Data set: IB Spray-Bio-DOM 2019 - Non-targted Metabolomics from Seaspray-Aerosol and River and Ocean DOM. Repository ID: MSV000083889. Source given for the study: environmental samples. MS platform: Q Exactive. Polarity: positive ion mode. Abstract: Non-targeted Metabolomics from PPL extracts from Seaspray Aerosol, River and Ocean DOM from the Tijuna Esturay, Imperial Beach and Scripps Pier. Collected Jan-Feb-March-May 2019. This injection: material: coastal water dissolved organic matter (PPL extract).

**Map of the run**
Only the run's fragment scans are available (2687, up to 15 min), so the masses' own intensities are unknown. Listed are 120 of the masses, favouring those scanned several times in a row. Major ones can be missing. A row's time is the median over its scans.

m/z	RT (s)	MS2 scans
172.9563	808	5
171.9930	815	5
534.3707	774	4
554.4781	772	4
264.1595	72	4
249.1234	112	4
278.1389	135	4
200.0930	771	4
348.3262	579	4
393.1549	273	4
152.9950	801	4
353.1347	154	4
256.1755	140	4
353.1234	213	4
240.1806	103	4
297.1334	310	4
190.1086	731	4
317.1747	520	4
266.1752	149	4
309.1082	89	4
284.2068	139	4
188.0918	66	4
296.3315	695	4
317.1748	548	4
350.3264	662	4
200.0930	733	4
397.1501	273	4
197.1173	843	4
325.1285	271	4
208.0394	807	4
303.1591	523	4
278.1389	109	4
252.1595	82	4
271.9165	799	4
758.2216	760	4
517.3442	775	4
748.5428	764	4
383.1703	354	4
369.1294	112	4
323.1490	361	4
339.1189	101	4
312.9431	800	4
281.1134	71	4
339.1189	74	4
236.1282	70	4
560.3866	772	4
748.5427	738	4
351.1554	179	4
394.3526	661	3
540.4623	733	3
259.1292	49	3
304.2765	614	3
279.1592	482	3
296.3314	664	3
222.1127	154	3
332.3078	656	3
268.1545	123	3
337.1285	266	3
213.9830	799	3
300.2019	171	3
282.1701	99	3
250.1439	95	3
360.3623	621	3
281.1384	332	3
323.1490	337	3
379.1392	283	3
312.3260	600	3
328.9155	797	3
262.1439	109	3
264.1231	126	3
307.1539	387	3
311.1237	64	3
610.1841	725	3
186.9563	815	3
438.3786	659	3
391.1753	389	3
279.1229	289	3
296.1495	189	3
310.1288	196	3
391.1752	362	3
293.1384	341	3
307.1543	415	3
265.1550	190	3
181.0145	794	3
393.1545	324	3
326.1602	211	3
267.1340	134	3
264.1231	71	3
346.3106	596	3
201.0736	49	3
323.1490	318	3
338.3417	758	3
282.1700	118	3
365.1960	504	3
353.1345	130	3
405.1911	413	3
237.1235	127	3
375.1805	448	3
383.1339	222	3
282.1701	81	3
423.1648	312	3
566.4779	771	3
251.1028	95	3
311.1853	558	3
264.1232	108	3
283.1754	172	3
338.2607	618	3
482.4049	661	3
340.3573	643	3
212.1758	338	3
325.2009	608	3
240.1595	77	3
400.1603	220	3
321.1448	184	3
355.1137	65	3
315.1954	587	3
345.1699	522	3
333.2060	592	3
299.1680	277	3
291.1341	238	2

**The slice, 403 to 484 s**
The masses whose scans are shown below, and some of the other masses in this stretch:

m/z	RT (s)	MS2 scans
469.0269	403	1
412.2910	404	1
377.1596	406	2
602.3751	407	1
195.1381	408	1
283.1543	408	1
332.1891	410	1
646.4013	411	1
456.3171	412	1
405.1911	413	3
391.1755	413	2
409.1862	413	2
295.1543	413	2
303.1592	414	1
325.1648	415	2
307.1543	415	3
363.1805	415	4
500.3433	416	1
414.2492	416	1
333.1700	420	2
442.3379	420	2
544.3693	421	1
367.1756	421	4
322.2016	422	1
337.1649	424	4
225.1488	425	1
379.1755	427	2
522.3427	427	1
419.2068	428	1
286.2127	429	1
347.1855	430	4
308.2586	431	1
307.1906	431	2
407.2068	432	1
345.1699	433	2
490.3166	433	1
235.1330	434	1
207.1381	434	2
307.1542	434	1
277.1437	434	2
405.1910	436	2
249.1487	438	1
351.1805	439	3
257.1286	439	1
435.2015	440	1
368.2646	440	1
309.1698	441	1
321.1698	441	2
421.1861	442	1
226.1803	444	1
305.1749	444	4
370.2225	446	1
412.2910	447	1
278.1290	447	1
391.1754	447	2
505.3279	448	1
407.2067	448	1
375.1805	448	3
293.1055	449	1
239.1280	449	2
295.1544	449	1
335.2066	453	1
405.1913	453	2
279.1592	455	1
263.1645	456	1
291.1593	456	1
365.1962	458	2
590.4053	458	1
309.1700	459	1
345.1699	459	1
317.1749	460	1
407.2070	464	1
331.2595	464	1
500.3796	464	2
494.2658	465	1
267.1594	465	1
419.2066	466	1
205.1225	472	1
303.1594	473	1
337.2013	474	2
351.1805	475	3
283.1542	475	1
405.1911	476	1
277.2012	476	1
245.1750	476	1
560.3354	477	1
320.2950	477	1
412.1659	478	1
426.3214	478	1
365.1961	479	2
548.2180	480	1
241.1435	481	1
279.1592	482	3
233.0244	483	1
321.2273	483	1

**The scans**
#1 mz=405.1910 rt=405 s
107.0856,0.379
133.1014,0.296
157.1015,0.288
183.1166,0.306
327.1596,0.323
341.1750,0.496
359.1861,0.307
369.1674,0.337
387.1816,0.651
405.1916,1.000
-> Likely formula C22H28O7 ([M+H]+, ion C22H29O7+).
Assigned peaks:
  m/z 405.1916 C22H29O7+ precursor
  m/z 387.1816 C22H27O6+ (loss of H2O)
  m/z 359.1861 C21H27O5+ (loss of CH2O2)
  m/z 341.1750 C21H25O4+ (loss of CH2O2 + H2O)
  m/z 327.1596 C20H23O4+ (loss of C2H6O3)
  m/z 183.1166 C14H15+
  m/z 157.1015 C12H13+
  m/z 133.1014 C10H13+
  m/z 107.0856 C8H11+

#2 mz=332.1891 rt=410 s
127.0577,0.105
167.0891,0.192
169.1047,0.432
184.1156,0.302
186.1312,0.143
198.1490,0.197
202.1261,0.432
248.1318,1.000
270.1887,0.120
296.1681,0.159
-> Likely formula C16H29NO4S ([M+H]+, ion C16H30NO4S+).
Assigned peaks:
  m/z 296.1681 C16H26NO2S+ (loss of 2 H2O)
  m/z 270.1887 C15H28NOS+ (loss of CH2O3)
  m/z 248.1318 C11H22NO3S+ (loss of C5H8O)
  m/z 202.1261 C10H20NOS+ (loss of C6H10O3)
  m/z 198.1490 C11H20NO2+ (loss of C5H10O2S)
  m/z 186.1312 C10H20NS+ (loss of C6H10O4)
  m/z 184.1156 C10H18NS+ (loss of C6H12O4)
  m/z 169.1047 C10H17S+ (loss of C6H13NO4)
  m/z 167.0891 C10H15S+ (loss of C6H15NO4)
  m/z 127.0577 C7H11S+

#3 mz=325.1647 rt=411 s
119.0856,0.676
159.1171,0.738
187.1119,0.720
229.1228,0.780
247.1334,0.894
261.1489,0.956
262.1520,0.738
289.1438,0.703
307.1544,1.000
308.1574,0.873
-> Likely formula C17H24O6 ([M+H]+, ion C17H25O6+).
Assigned peaks:
  m/z 307.1544 C17H23O5+ (loss of H2O)
  m/z 289.1438 C17H21O4+ (loss of 2 H2O)
  m/z 261.1489 C16H21O3+ (loss of CH2O2 + H2O)
  m/z 247.1334 C15H19O3+ (loss of C2H6O3)
  m/z 229.1228 C15H17O2+
  m/z 187.1119 C13H15O+ (loss of C4H10O5)
  m/z 159.1171 C12H15+ (loss of C5H10O6)
  m/z 119.0856 C9H11+

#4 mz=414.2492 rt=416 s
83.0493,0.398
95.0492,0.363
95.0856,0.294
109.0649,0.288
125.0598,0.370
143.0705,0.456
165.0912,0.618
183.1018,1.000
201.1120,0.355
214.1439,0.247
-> Likely formula C21H35NO7 ([M+H]+, ion C21H36NO7+).
Assigned peaks:
  m/z 214.1439 C11H20NO3+
  m/z 201.1120 C10H17O4+
  m/z 183.1018 C10H15O3+
  m/z 165.0912 C10H13O2+
  m/z 143.0705 C7H11O3+
  m/z 125.0598 C7H9O2+
  m/z 109.0649 C7H9O+
  m/z 95.0856 C7H11+
  m/z 95.0492 C6H7O+
  m/z 83.0493 C5H7O+

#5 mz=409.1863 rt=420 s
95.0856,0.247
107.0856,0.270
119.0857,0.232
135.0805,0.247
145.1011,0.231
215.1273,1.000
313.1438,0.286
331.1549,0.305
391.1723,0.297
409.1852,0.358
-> Likely formula C21H28O8 ([M+H]+, ion C21H29O8+).
Assigned peaks:
  m/z 409.1852 C21H29O8+ precursor
  m/z 331.1549 C19H23O5+ (loss of C2H6O3)
  m/z 313.1438 C19H21O4+
  m/z 215.1273 C11H19O4+ (loss of C10H10O4)
  m/z 135.0805 C9H11O+
  m/z 119.0857 C9H11+
  m/z 107.0856 C8H11+
  m/z 95.0856 C7H11+

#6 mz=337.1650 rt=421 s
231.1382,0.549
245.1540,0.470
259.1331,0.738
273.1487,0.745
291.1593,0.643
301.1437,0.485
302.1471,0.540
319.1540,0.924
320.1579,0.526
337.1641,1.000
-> Likely formula C18H24O6 ([M+H]+, ion C18H25O6+).
Assigned peaks:
  m/z 337.1641 C18H25O6+ precursor
  m/z 319.1540 C18H23O5+ (loss of H2O)
  m/z 301.1437 C18H21O4+ (loss of 2 H2O)
  m/z 291.1593 C17H23O4+ (loss of CH2O2)
  m/z 273.1487 C17H21O3+ (loss of CH2O2 + H2O)
  m/z 259.1331 C16H19O3+ (loss of C2H6O3)
  m/z 245.1540 C16H21O2+ (loss of C2H4O4)
  m/z 231.1382 C15H19O2+ (loss of C3H6O4)

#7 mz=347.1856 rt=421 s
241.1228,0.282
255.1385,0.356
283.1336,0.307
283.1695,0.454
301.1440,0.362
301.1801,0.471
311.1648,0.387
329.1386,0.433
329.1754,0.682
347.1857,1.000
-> The ion is C20H27O5+.
Assigned peaks:
  m/z 347.1857 C20H27O5+ precursor
  m/z 329.1754 C20H25O4+ (loss of H2O)
  m/z 311.1648 C20H23O3+ (loss of 2 H2O)
  m/z 301.1801 C19H25O3+ (loss of CH2O2)
  m/z 301.1440 C18H21O4+ (loss of C2H6O)
  m/z 283.1695 C19H23O2+ (loss of CH2O2 + H2O)
  m/z 283.1336 C18H19O3+
  m/z 255.1385 C17H19O2+ (loss of C3H8O3)
  m/z 241.1228 C16H17O2+ (loss of C4H10O3)

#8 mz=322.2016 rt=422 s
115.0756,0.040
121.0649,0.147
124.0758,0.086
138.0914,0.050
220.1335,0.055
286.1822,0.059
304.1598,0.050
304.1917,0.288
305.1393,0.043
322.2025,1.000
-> The ion is C18H28NO4+.
Assigned peaks:
  m/z 322.2025 C18H28NO4+ precursor
  m/z 304.1917 C18H26NO3+ (loss of H2O)
  m/z 220.1335 C13H18NO2+ (loss of C5H10O2)
  m/z 138.0914 C8H12NO+ (loss of C10H16O3)
  m/z 124.0758 C7H10NO+ (loss of C11H18O3)
  m/z 121.0649 C8H9O+
  m/z 115.0756 C6H11O2+

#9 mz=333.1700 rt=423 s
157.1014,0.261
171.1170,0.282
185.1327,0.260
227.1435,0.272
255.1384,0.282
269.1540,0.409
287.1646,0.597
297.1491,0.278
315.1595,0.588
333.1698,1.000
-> The ion is C19H25O5+.
Assigned peaks:
  m/z 333.1698 C19H25O5+ precursor
  m/z 315.1595 C19H23O4+ (loss of H2O)
  m/z 297.1491 C19H21O3+ (loss of 2 H2O)
  m/z 287.1646 C18H23O3+ (loss of CH2O2)
  m/z 269.1540 C18H21O2+ (loss of CH2O2 + H2O)
  m/z 255.1384 C17H19O2+ (loss of C2H6O3)
  m/z 227.1435 C16H19O+ (loss of C3H6O4)
  m/z 185.1327 C14H17+ (loss of C5H8O5)
  m/z 171.1170 C13H15+ (loss of C6H10O5)
  m/z 157.1014 C12H13+ (loss of C7H12O5)

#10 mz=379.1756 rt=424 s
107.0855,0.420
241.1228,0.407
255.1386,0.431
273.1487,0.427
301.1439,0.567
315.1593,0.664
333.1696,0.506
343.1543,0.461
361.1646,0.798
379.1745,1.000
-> Likely formula C20H26O7 ([M+H]+, ion C20H27O7+).
Assigned peaks:
  m/z 379.1745 C20H27O7+ precursor
  m/z 361.1646 C20H25O6+ (loss of H2O)
  m/z 343.1543 C20H23O5+ (loss of 2 H2O)
  m/z 333.1696 C19H25O5+ (loss of CH2O2)
  m/z 315.1593 C19H23O4+ (loss of CH2O2 + H2O)
  m/z 301.1439 C18H21O4+ (loss of C2H6O3)
  m/z 273.1487 C17H21O3+ (loss of C3H6O4)
  m/z 255.1386 C17H19O2+ (loss of C3H8O5)
  m/z 241.1228 C16H17O2+ (loss of C4H10O5)
  m/z 107.0855 C8H11+

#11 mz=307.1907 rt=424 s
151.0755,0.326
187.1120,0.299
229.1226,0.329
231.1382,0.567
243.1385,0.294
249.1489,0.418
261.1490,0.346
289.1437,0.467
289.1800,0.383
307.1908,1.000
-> The ion is C18H27O4+.
Assigned peaks:
  m/z 307.1908 C18H27O4+ precursor
  m/z 289.1800 C18H25O3+ (loss of H2O)
  m/z 261.1490 C16H21O3+ (loss of C2H6O)
  m/z 249.1489 C15H21O3+ (loss of C3H6O)
  m/z 243.1385 C16H19O2+
  m/z 231.1382 C15H19O2+ (loss of C3H8O2)
  m/z 229.1226 C15H17O2+
  m/z 187.1120 C13H15O+ (loss of C5H12O3)
  m/z 151.0755 C9H11O2+ (loss of C9H16O2)

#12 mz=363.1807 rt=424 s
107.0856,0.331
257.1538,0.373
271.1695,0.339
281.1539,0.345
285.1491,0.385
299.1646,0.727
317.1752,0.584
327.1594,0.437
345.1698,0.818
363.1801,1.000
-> The ion is C20H27O6+.
Assigned peaks:
  m/z 363.1801 C20H27O6+ precursor
  m/z 345.1698 C20H25O5+ (loss of H2O)
  m/z 327.1594 C20H23O4+ (loss of 2 H2O)
  m/z 317.1752 C19H25O4+ (loss of CH2O2)
  m/z 299.1646 C19H23O3+ (loss of CH2O2 + H2O)
  m/z 285.1491 C18H21O3+ (loss of C2H6O3)
  m/z 281.1539 C19H21O2+
  m/z 271.1695 C18H23O2+ (loss of C2H4O4)
  m/z 257.1538 C17H21O2+ (loss of C3H6O4)
  m/z 107.0856 C8H11+

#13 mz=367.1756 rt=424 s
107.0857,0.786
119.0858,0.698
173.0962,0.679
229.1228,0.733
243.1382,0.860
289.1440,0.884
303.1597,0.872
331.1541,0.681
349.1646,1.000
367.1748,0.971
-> The ion is C19H27O7+.
Assigned peaks:
  m/z 367.1748 C19H27O7+ precursor
  m/z 349.1646 C19H25O6+ (loss of H2O)
  m/z 331.1541 C19H23O5+ (loss of 2 H2O)
  m/z 303.1597 C18H23O4+ (loss of CH2O2 + H2O)
  m/z 289.1440 C17H21O4+ (loss of C2H6O3)
  m/z 243.1382 C16H19O2+ (loss of C3H8O5)
  m/z 229.1228 C15H17O2+ (loss of C4H10O5)
  m/z 173.0962 C12H13O+ (loss of C7H14O6)
  m/z 119.0858 C9H11+
  m/z 107.0857 C8H11+

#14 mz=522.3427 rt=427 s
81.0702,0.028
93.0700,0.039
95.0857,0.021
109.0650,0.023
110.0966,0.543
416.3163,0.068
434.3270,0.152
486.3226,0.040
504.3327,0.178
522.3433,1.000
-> The ion is C29H48NO7+.
Assigned peaks:
  m/z 522.3433 C29H48NO7+ precursor
  m/z 504.3327 C29H46NO6+ (loss of H2O)
  m/z 486.3226 C29H44NO5+ (loss of 2 H2O)
  m/z 434.3270 C26H44NO4+ (loss of C3H4O3)
  m/z 416.3163 C26H42NO3+ (loss of C3H6O4)
  m/z 110.0966 C7H12N+
  m/z 109.0650 C7H9O+
  m/z 93.0700 C7H9+
  m/z 81.0702 C6H9+

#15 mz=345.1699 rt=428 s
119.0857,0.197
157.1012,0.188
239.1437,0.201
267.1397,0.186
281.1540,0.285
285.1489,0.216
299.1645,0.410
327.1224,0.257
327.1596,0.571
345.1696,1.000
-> The ion is C20H25O5+.
Assigned peaks:
  m/z 345.1696 C20H25O5+ precursor
  m/z 327.1596 C20H23O4+ (loss of H2O)
  m/z 299.1645 C19H23O3+ (loss of CH2O2)
  m/z 285.1489 C18H21O3+ (loss of C2H4O2)
  m/z 281.1540 C19H21O2+ (loss of CH2O2 + H2O)
  m/z 239.1437 C17H19O+ (loss of C3H6O4)
  m/z 157.1012 C12H13+ (loss of C8H12O5)
  m/z 119.0857 C9H11+

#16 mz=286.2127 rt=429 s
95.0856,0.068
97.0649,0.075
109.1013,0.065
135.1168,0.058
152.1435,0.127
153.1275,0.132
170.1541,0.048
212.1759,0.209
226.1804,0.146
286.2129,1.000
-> Tentative composition C14H28N3O3+.
Assigned peaks:
  m/z 286.2129 C14H28N3O3+ precursor
  m/z 226.1804 C13H24NO2+ (loss of CH4N2O)
  m/z 212.1759 C11H22N3O+ (loss of C3H6O2)
  m/z 170.1541 C10H20NO+ (loss of C4H8N2O2)
  m/z 153.1275 C10H17O+ (loss of C4H11N3O2)
  m/z 152.1435 C10H18N+ (loss of C4H10N2O3)
  m/z 135.1168 C10H15+ (loss of C4H13N3O3)
  m/z 109.1013 C8H13+ (loss of C6H15N3O3)
  m/z 97.0649 C6H9O+ (loss of C8H19N3O2)
  m/z 95.0856 C7H11+ (loss of C7H17N3O3)

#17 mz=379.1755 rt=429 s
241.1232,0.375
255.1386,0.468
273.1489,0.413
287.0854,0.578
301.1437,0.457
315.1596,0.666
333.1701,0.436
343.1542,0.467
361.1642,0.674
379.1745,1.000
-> Likely formula C20H26O7 ([M+H]+, ion C20H27O7+).
Assigned peaks:
  m/z 379.1745 C20H27O7+ precursor
  m/z 361.1642 C20H25O6+ (loss of H2O)
  m/z 343.1542 C20H23O5+ (loss of 2 H2O)
  m/z 333.1701 C19H25O5+ (loss of CH2O2)
  m/z 315.1596 C19H23O4+ (loss of CH2O2 + H2O)
  m/z 301.1437 C18H21O4+ (loss of C2H6O3)
  m/z 273.1489 C17H21O3+ (loss of C3H6O4)
  m/z 255.1386 C17H19O2+ (loss of C3H8O5)
  m/z 241.1232 C16H17O2+ (loss of C4H10O5)

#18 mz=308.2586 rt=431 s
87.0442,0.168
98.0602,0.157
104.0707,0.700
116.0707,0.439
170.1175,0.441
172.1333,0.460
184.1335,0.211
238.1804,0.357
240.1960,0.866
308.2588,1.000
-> The ion is C19H34NO2+.
Assigned peaks:
  m/z 308.2588 C19H34NO2+ precursor
  m/z 240.1960 C14H26NO2+ (loss of C5H8)
  m/z 238.1804 C14H24NO2+ (loss of C5H10)
  m/z 184.1335 C10H18NO2+ (loss of C9H16)
  m/z 172.1333 C9H18NO2+ (loss of C10H16)
  m/z 170.1175 C9H16NO2+ (loss of C10H18)
  m/z 116.0707 C5H10NO2+ (loss of C14H24)
  m/z 104.0707 C4H10NO2+
  m/z 98.0602 C5H8NO+
  m/z 87.0442 C4H7O2+

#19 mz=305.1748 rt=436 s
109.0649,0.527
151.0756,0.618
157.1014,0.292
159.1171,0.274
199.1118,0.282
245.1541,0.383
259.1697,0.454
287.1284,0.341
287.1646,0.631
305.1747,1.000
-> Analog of parthenolide (C=C1C(=O)OC2C1CCC(C)=CCCC1(C)OC21); mass difference +56.0262, +C3H4O. That gives C18H24O4 ([M+H]+). The link is tentative.
Assigned peaks:
  m/z 305.1747 C18H25O4+ precursor
  m/z 287.1646 C18H23O3+ (loss of H2O)
  m/z 259.1697 C17H23O2+ (loss of CH2O2)
  m/z 245.1541 C16H21O2+ (loss of C2H4O2)
  m/z 199.1118 C14H15O+ (loss of C4H10O3)
  m/z 159.1171 C12H15+ (loss of C6H10O4)
  m/z 157.1014 C12H13+ (loss of C6H12O4)
  m/z 151.0756 C9H11O2+ (loss of C9H14O2)
  m/z 109.0649 C7H9O+ (loss of C11H16O3)

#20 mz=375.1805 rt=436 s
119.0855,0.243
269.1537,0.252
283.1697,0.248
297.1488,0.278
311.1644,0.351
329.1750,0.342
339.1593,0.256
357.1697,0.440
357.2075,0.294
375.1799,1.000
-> The ion is C21H27O6+.
Assigned peaks:
  m/z 375.1799 C21H27O6+ precursor
  m/z 357.1697 C21H25O5+ (loss of H2O)
  m/z 339.1593 C21H23O4+ (loss of 2 H2O)
  m/z 329.1750 C20H25O4+ (loss of CH2O2)
  m/z 311.1644 C20H23O3+ (loss of CH2O2 + H2O)
  m/z 297.1488 C19H21O3+ (loss of C2H6O3)
  m/z 283.1697 C19H23O2+ (loss of C2H4O4)
  m/z 269.1537 C18H21O2+ (loss of C3H6O4)
  m/z 119.0855 C9H11+

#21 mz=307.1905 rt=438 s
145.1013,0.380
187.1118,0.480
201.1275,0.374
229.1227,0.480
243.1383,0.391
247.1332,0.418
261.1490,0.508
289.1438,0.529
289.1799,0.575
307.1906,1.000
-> The ion is C18H27O4+.
Assigned peaks:
  m/z 307.1906 C18H27O4+ precursor
  m/z 289.1799 C18H25O3+ (loss of H2O)
  m/z 261.1490 C16H21O3+ (loss of C2H6O)
  m/z 247.1332 C15H19O3+ (loss of C3H8O)
  m/z 243.1383 C16H19O2+
  m/z 229.1227 C15H17O2+
  m/z 201.1275 C14H17O+ (loss of C4H10O3)
  m/z 187.1118 C13H15O+ (loss of C5H12O3)

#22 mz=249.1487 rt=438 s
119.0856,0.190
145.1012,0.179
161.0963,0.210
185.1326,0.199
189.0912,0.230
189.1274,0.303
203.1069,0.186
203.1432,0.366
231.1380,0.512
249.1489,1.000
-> The ion is C15H21O3+. Likely class: Prenol lipids.
Assigned peaks:
  m/z 249.1489 C15H21O3+ precursor
  m/z 231.1380 C15H19O2+ (loss of H2O)
  m/z 203.1432 C14H19O+ (loss of CH2O2)
  m/z 203.1069 C13H15O2+ (loss of C2H6O)
  m/z 189.1274 C13H17O+ (loss of C2H4O2)
  m/z 189.0912 C12H13O2+ (loss of C3H8O)
  m/z 185.1326 C14H17+ (loss of CH2O2 + H2O)
  m/z 161.0963 C11H13O+ (loss of C4H8O2)
  m/z 119.0856 C9H11+ (loss of C6H10O3)

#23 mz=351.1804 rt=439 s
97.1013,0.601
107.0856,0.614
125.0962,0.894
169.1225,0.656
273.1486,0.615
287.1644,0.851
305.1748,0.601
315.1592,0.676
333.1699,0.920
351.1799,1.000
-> The ion is C19H27O6+.
Assigned peaks:
  m/z 351.1799 C19H27O6+ precursor
  m/z 333.1699 C19H25O5+ (loss of H2O)
  m/z 315.1592 C19H23O4+ (loss of 2 H2O)
  m/z 305.1748 C18H25O4+ (loss of CH2O2)
  m/z 287.1644 C18H23O3+ (loss of CH2O2 + H2O)
  m/z 273.1486 C17H21O3+ (loss of C2H6O3)
  m/z 169.1225 C10H17O2+ (loss of C9H10O4)
  m/z 125.0962 C8H13O+
  m/z 107.0856 C8H11+
  m/z 97.1013 C7H13+

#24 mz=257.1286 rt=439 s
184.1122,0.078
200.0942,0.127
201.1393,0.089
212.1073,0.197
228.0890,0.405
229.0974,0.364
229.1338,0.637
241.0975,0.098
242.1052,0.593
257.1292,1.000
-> The ion is C15H17N2O2+.
Assigned peaks:
  m/z 257.1292 C15H17N2O2+ precursor
  m/z 242.1052 C14H14N2O2+•
  m/z 241.0975 C14H13N2O2+ (loss of CH4)
  m/z 229.1338 C14H17N2O+ (loss of CO)
  m/z 229.0974 C13H13N2O2+ (loss of C2H4)
  m/z 228.0890 C13H12N2O2+•
  m/z 212.1073 C14H14NO+ (loss of CH3NO)
  m/z 201.1393 C13H17N2+ (loss of C2O2)
  m/z 200.0942 C12H12N2O+•
  m/z 184.1122 C13H14N+ (loss of C2H3NO2)

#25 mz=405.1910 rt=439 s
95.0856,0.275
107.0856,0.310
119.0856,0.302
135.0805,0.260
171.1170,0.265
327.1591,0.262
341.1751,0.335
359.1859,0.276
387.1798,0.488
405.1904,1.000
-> Likely formula C22H28O7 ([M+H]+, ion C22H29O7+).
Assigned peaks:
  m/z 405.1904 C22H29O7+ precursor
  m/z 387.1798 C22H27O6+ (loss of H2O)
  m/z 359.1859 C21H27O5+ (loss of CH2O2)
  m/z 341.1751 C21H25O4+ (loss of CH2O2 + H2O)
  m/z 327.1591 C20H23O4+ (loss of C2H6O3)
  m/z 171.1170 C13H15+
  m/z 135.0805 C9H11O+
  m/z 119.0856 C9H11+
  m/z 107.0856 C8H11+
  m/z 95.0856 C7H11+

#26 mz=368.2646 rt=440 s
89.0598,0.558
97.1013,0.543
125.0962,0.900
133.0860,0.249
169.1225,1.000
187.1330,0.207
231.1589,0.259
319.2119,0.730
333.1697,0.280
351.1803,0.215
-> Likely formula C17H34O7 ([M+NH4]+, ion C17H38NO7+).
Assigned peaks:
  m/z 319.2119 C16H31O6+
  m/z 187.1330 C10H19O3+
  m/z 169.1225 C10H17O2+
  m/z 133.0860 C6H13O3+
  m/z 125.0962 C8H13O+
  m/z 97.1013 C7H13+
  m/z 89.0598 C4H9O2+

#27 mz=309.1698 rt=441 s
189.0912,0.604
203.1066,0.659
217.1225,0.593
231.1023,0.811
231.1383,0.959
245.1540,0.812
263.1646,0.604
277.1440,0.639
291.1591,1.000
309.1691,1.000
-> The ion is C17H25O5+.
Assigned peaks:
  m/z 309.1691 C17H25O5+ precursor
  m/z 291.1591 C17H23O4+ (loss of H2O)
  m/z 277.1440 C16H21O4+ (loss of CH4O)
  m/z 263.1646 C16H23O3+ (loss of CH2O2)
  m/z 245.1540 C16H21O2+ (loss of CH2O2 + H2O)
  m/z 231.1383 C15H19O2+ (loss of C2H6O3)
  m/z 231.1023 C14H15O3+
  m/z 217.1225 C14H17O2+ (loss of C3H8O3)
  m/z 203.1066 C13H15O2+ (loss of C4H10O3)
  m/z 189.0912 C12H13O2+ (loss of C5H12O3)

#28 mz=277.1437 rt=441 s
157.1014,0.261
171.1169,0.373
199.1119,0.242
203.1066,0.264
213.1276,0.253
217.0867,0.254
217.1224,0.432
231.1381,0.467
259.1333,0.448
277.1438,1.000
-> The ion is C16H21O4+.
Assigned peaks:
  m/z 277.1438 C16H21O4+ precursor
  m/z 259.1333 C16H19O3+ (loss of H2O)
  m/z 231.1381 C15H19O2+ (loss of CH2O2)
  m/z 217.1224 C14H17O2+ (loss of C2H4O2)
  m/z 217.0867 C13H13O3+ (loss of C3H8O)
  m/z 213.1276 C15H17O+ (loss of CH2O2 + H2O)
  m/z 203.1066 C13H15O2+ (loss of C3H6O2)
  m/z 199.1119 C14H15O+ (loss of C2H6O3)
  m/z 171.1169 C13H15+ (loss of C3H6O4)
  m/z 157.1014 C12H13+ (loss of C4H8O4)

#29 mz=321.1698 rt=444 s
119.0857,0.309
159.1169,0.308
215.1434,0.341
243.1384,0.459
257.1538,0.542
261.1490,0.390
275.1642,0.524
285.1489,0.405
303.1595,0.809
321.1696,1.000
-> Likely formula C18H24O5 ([M+H]+, ion C18H25O5+).
Assigned peaks:
  m/z 321.1696 C18H25O5+ precursor
  m/z 303.1595 C18H23O4+ (loss of H2O)
  m/z 285.1489 C18H21O3+ (loss of 2 H2O)
  m/z 275.1642 C17H23O3+ (loss of CH2O2)
  m/z 261.1490 C16H21O3+ (loss of C2H4O2)
  m/z 257.1538 C17H21O2+ (loss of CH2O2 + H2O)
  m/z 243.1384 C16H19O2+ (loss of C2H6O3)
  m/z 215.1434 C15H19O+ (loss of C3H6O4)
  m/z 159.1169 C12H15+ (loss of C6H10O5)
  m/z 119.0857 C9H11+

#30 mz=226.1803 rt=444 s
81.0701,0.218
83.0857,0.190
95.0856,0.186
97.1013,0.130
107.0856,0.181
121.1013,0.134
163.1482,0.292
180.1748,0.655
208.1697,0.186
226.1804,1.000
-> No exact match. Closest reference: Brassylic acid, O=C(O)CCCCCCCCCCCC(=O)O ([M+H-H2O]+ 227.1642), shifted by -0.9840 (+HN -O). That gives C13H24NO2+. Probably O replaced by NH (such as acid to amide); the site is not known. The scaffold is a hypothesis.
Assigned peaks:
  m/z 226.1804 C13H24NO2+ precursor
  m/z 208.1697 C13H22NO+ (loss of H2O)
  m/z 180.1748 C12H22N+ (loss of CH2O2)
  m/z 163.1482 C12H19+ (loss of CH5NO2)
  m/z 121.1013 C9H13+ (loss of C4H11NO2)
  m/z 107.0856 C8H11+ (loss of C5H13NO2)
  m/z 97.1013 C7H13+ (loss of C6H11NO2)
  m/z 95.0856 C7H11+ (loss of C6H13NO2)
  m/z 83.0857 C6H11+ (loss of C7H13NO2)
  m/z 81.0701 C6H9+ (loss of C7H15NO2)

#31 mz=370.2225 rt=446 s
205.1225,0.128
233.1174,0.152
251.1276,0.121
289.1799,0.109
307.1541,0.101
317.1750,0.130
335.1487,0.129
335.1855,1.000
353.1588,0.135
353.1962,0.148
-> Likely formula C19H28O6 ([M+NH4]+, ion C19H32NO6+).
Assigned peaks:
  m/z 353.1962 C19H29O6+ (loss of NH3)
  m/z 335.1855 C19H27O5+ (loss of H2O + NH3)
  m/z 317.1750 C19H25O4+ (loss of 2 H2O + NH3)
  m/z 307.1541 C17H23O5+
  m/z 289.1799 C18H25O3+
  m/z 251.1276 C14H19O4+ (loss of C5H13NO2)
  m/z 205.1225 C13H17O2+ (loss of C6H15NO4)

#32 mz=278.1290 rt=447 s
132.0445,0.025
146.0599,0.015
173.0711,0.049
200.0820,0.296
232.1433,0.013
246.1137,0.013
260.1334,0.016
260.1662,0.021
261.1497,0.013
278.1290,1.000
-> Tentatively Coelenteramine, Nc1ncc(-c2ccc(O)cc2)nc1Cc1ccccc1 (C17H15N3O, [M+H]+).
Ranked candidates for C17H15N3O [M+H]+:
  Coelenteramine, Nc1ncc(-c2ccc(O)cc2)nc1Cc1ccccc1 (0.60)
  something else (0.40)
Assigned peaks:
  m/z 278.1290 C17H16N3O+ precursor
  m/z 200.0820 C11H10N3O+ (loss of C6H6)
  m/z 173.0711 C10H9N2O+ (loss of C7H7N)
  m/z 146.0599 C9H8NO+ (loss of C8H8N2)
  m/z 132.0445 C8H6NO+ (loss of C9H10N2)

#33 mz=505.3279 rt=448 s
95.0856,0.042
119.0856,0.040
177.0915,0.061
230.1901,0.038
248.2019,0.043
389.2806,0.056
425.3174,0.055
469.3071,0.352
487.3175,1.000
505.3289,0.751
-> Likely formula C28H44N2O6 ([M+H]+, ion C28H45N2O6+).
Assigned peaks:
  m/z 505.3289 C28H45N2O6+ precursor
  m/z 487.3175 C28H43N2O5+ (loss of H2O)
  m/z 469.3071 C28H41N2O4+ (loss of 2 H2O)
  m/z 425.3174 C27H41N2O2+ (loss of CH4O4)
  m/z 389.2806 C23H37N2O3+ (loss of C5H8O3)
  m/z 248.2019 C16H26NO+
  m/z 177.0915 C11H13O2+
  m/z 119.0856 C9H11+
  m/z 95.0856 C7H11+

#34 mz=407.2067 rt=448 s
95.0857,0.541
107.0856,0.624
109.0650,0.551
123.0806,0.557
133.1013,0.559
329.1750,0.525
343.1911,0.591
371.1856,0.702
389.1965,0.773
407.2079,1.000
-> Likely formula C22H30O7 ([M+H]+, ion C22H31O7+).
Assigned peaks:
  m/z 407.2079 C22H31O7+ precursor
  m/z 389.1965 C22H29O6+ (loss of H2O)
  m/z 371.1856 C22H27O5+ (loss of 2 H2O)
  m/z 343.1911 C21H27O4+ (loss of CH2O2 + H2O)
  m/z 329.1750 C20H25O4+ (loss of C2H6O3)
  m/z 133.1013 C10H13+
  m/z 123.0806 C8H11O+
  m/z 109.0650 C7H9O+
  m/z 107.0856 C8H11+
  m/z 95.0857 C7H11+

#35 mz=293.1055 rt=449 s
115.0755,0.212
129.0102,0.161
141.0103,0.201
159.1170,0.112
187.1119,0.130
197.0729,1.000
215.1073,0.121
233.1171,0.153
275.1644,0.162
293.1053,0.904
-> Climbazole, CC(C)(C)C(=O)C(Oc1ccc(Cl)cc1)n1ccnc1 or a close isomer (C15H17ClN2O2, [M+H]+).
Ranked candidates for C15H17ClN2O2 [M+H]+:
  Climbazole, CC(C)(C)C(=O)C(Oc1ccc(Cl)cc1)n1ccnc1 (0.48)
  something else (0.52)
Assigned peaks:
  m/z 293.1053 C15H18ClN2O2+ precursor
  m/z 215.1073 C14H15O2+ (loss of CH3ClN2)
  m/z 197.0729 C11H14ClO+ (loss of C4H4N2O)
  m/z 187.1119 C13H15O+ (loss of C2H3ClN2O)
  m/z 159.1170 C12H15+ (loss of C3H3ClN2O2)
  m/z 141.0103 C7H6ClO+ (loss of C8H12N2O)
  m/z 129.0102 C6H6ClO+ (loss of C9H12N2O)
  m/z 115.0755 C6H11O2+ (loss of C9H7ClN2)

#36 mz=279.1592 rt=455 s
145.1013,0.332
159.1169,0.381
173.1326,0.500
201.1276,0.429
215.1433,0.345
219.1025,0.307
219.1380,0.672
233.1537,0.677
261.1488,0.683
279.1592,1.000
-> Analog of parthenolide (C=C1C(=O)OC2C1CCC(C)=CCCC1(C)OC21); mass difference +30.0106, +CH2O. Likely C16H22O4, observed as [M+H]+. The formula is firmer than the structure.
Assigned peaks:
  m/z 279.1592 C16H23O4+ precursor
  m/z 261.1488 C16H21O3+ (loss of H2O)
  m/z 233.1537 C15H21O2+ (loss of CH2O2)
  m/z 219.1380 C14H19O2+ (loss of C2H4O2)
  m/z 219.1025 C13H15O3+ (loss of C3H8O)
  m/z 215.1433 C15H19O+ (loss of CH2O2 + H2O)
  m/z 201.1276 C14H17O+ (loss of C2H6O3)
  m/z 159.1169 C12H15+ (loss of C4H8O4)

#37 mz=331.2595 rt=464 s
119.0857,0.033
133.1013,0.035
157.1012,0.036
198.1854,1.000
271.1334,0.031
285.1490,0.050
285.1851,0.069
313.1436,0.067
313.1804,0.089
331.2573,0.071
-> Likely formula C17H34N2O4 ([M+H]+, ion C17H35N2O4+).
Ranked candidates for C17H34N2O4 [M+H]+:
  CCCCCCCCCC(=O)NCCN(CCO)CCC(=O)O (0.27)
  something else (0.73)
Assigned peaks:
  m/z 331.2573 C17H35N2O4+ precursor
  m/z 198.1854 C12H24NO+ (loss of C5H11NO3)

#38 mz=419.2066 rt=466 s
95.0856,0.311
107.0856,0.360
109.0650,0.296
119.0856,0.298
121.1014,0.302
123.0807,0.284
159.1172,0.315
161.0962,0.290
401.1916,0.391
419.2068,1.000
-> The ion is C23H31O7+.
Assigned peaks:
  m/z 419.2068 C23H31O7+ precursor
  m/z 161.0962 C11H13O+
  m/z 159.1172 C12H15+
  m/z 123.0807 C8H11O+
  m/z 121.1014 C9H13+
  m/z 119.0856 C9H11+
  m/z 109.0650 C7H9O+
  m/z 107.0856 C8H11+
  m/z 95.0856 C7H11+

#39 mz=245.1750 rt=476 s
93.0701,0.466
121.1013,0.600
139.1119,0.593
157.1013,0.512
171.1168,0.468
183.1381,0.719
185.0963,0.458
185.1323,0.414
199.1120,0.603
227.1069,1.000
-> Likely formula C13H24O4 ([M+H]+, ion C13H25O4+). A better scan would help confirm this.
Assigned peaks:
  m/z 183.1381 C11H19O2+ (loss of C2H6O2)
  m/z 157.1013 C12H13+
  m/z 139.1119 C9H15O+ (loss of C4H10O3)
  m/z 121.1013 C9H13+
  m/z 93.0701 C7H9+

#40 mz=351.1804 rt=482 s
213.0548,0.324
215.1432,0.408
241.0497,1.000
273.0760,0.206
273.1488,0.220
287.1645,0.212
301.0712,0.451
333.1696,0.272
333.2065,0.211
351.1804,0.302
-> Likely formula C19H26O6 ([M+H]+, ion C19H27O6+).
Assigned peaks:
  m/z 351.1804 C19H27O6+ precursor
  m/z 333.1696 C19H25O5+ (loss of H2O)
  m/z 287.1645 C18H23O3+ (loss of CH2O2 + H2O)
  m/z 273.1488 C17H21O3+ (loss of C2H6O3)
  m/z 215.1432 C15H19O+ (loss of C4H8O5)

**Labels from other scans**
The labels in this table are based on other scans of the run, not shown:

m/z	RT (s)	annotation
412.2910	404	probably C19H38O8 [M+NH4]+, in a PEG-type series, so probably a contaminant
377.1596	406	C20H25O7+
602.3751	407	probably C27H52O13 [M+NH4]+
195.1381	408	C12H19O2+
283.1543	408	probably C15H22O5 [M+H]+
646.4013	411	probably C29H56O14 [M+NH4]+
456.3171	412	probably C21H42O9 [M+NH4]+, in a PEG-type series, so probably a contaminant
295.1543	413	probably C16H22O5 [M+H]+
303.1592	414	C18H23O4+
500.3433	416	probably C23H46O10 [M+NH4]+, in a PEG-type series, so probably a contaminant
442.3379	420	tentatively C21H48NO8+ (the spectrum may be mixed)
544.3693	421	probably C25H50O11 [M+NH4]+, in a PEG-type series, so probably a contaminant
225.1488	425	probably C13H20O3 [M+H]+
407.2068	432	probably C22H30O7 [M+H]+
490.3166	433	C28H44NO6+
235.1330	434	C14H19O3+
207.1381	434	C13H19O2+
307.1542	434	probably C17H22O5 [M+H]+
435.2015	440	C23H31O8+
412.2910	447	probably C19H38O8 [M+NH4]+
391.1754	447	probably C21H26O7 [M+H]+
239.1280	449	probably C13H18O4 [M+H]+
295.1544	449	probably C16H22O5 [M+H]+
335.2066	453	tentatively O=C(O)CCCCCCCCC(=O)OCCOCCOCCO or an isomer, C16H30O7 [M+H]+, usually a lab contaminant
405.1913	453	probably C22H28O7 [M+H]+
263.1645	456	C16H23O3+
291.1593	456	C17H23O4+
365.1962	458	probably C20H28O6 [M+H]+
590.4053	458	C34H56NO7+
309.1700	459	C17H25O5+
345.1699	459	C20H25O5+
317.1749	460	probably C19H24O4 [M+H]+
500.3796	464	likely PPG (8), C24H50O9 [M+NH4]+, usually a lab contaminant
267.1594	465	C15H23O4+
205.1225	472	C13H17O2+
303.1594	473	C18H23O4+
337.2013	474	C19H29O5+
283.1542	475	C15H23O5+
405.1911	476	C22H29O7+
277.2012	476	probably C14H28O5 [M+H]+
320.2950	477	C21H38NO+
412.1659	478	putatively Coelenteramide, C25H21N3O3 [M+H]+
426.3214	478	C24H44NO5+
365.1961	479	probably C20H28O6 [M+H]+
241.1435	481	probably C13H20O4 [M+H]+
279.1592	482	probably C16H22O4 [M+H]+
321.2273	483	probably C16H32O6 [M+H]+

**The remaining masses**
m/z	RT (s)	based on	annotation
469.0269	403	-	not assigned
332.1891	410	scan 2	probably C16H29NO4S [M+H]+
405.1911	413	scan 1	probably C22H28O7 [M+H]+
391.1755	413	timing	probably [M+H-H2O]+ of the molecule that gives 409.1862 (C21H28O8)
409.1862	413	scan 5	probably C21H28O8 [M+H]+
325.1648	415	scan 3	probably C17H24O6 [M+H]+
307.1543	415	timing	probably [M+H-H2O]+ of the molecule that gives 325.1648 (C17H24O6)
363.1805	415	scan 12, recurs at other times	C20H27O6+ (perhaps background, or a peak's tail)
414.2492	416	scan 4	probably C21H35NO7 [M+H]+
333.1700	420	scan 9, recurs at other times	C19H25O5+ (perhaps background, or a peak's tail)
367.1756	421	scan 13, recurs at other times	C19H27O7+ (perhaps background, or a peak's tail)
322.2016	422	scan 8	C18H28NO4+
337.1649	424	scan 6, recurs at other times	probably C18H24O6 [M+H]+ (perhaps background, or a peak's tail)
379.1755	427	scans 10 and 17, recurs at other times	probably C20H26O7 [M+H]+ (perhaps background, or a peak's tail)
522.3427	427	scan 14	C29H48NO7+
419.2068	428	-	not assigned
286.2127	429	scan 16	tentatively C14H28N3O3+
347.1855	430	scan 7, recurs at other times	C20H27O5+ (perhaps background, or a peak's tail)
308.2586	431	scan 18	C19H34NO2+
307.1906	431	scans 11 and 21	C18H27O4+
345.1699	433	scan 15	C20H25O5+
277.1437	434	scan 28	C16H21O4+
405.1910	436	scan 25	probably C22H28O7 [M+H]+
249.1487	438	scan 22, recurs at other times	C15H21O3+ (perhaps background, or a peak's tail)
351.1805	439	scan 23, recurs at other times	C19H27O6+ (perhaps background, or a peak's tail)
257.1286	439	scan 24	C15H17N2O2+
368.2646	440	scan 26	probably C17H34O7 [M+NH4]+
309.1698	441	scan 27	C17H25O5+
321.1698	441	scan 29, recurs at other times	probably C18H24O5 [M+H]+ (perhaps background, or a peak's tail)
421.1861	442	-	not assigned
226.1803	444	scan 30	C13H24NO2+
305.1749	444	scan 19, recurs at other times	probably C18H24O4 [M+H]+ (perhaps background, or a peak's tail)
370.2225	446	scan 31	probably C19H28O6 [M+NH4]+
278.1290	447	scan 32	tentatively Coelenteramine, C17H15N3O [M+H]+
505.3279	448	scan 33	probably C28H44N2O6 [M+H]+
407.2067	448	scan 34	probably C22H30O7 [M+H]+
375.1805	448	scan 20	C21H27O6+
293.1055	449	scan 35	Climbazole or an isomer, C15H17ClN2O2 [M+H]+
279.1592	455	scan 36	probably C16H22O4 [M+H]+
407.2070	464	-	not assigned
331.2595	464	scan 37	probably C17H34N2O4 [M+H]+
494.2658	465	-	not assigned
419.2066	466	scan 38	C23H31O7+
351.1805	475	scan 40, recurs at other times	probably C19H26O6 [M+H]+ (perhaps background, or a peak's tail)
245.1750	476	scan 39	probably C13H24O4 [M+H]+
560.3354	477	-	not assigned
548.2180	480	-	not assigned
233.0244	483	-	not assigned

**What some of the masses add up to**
- At 413 s, 2 masses probably come from one molecule, C21H28O8: 409.1862 [M+H]+ and 391.1755 [M+H-H2O]+.
- At 415 s, 2 masses probably come from one molecule, C17H24O6: 325.1648 [M+H]+ and 307.1543 [M+H-H2O]+.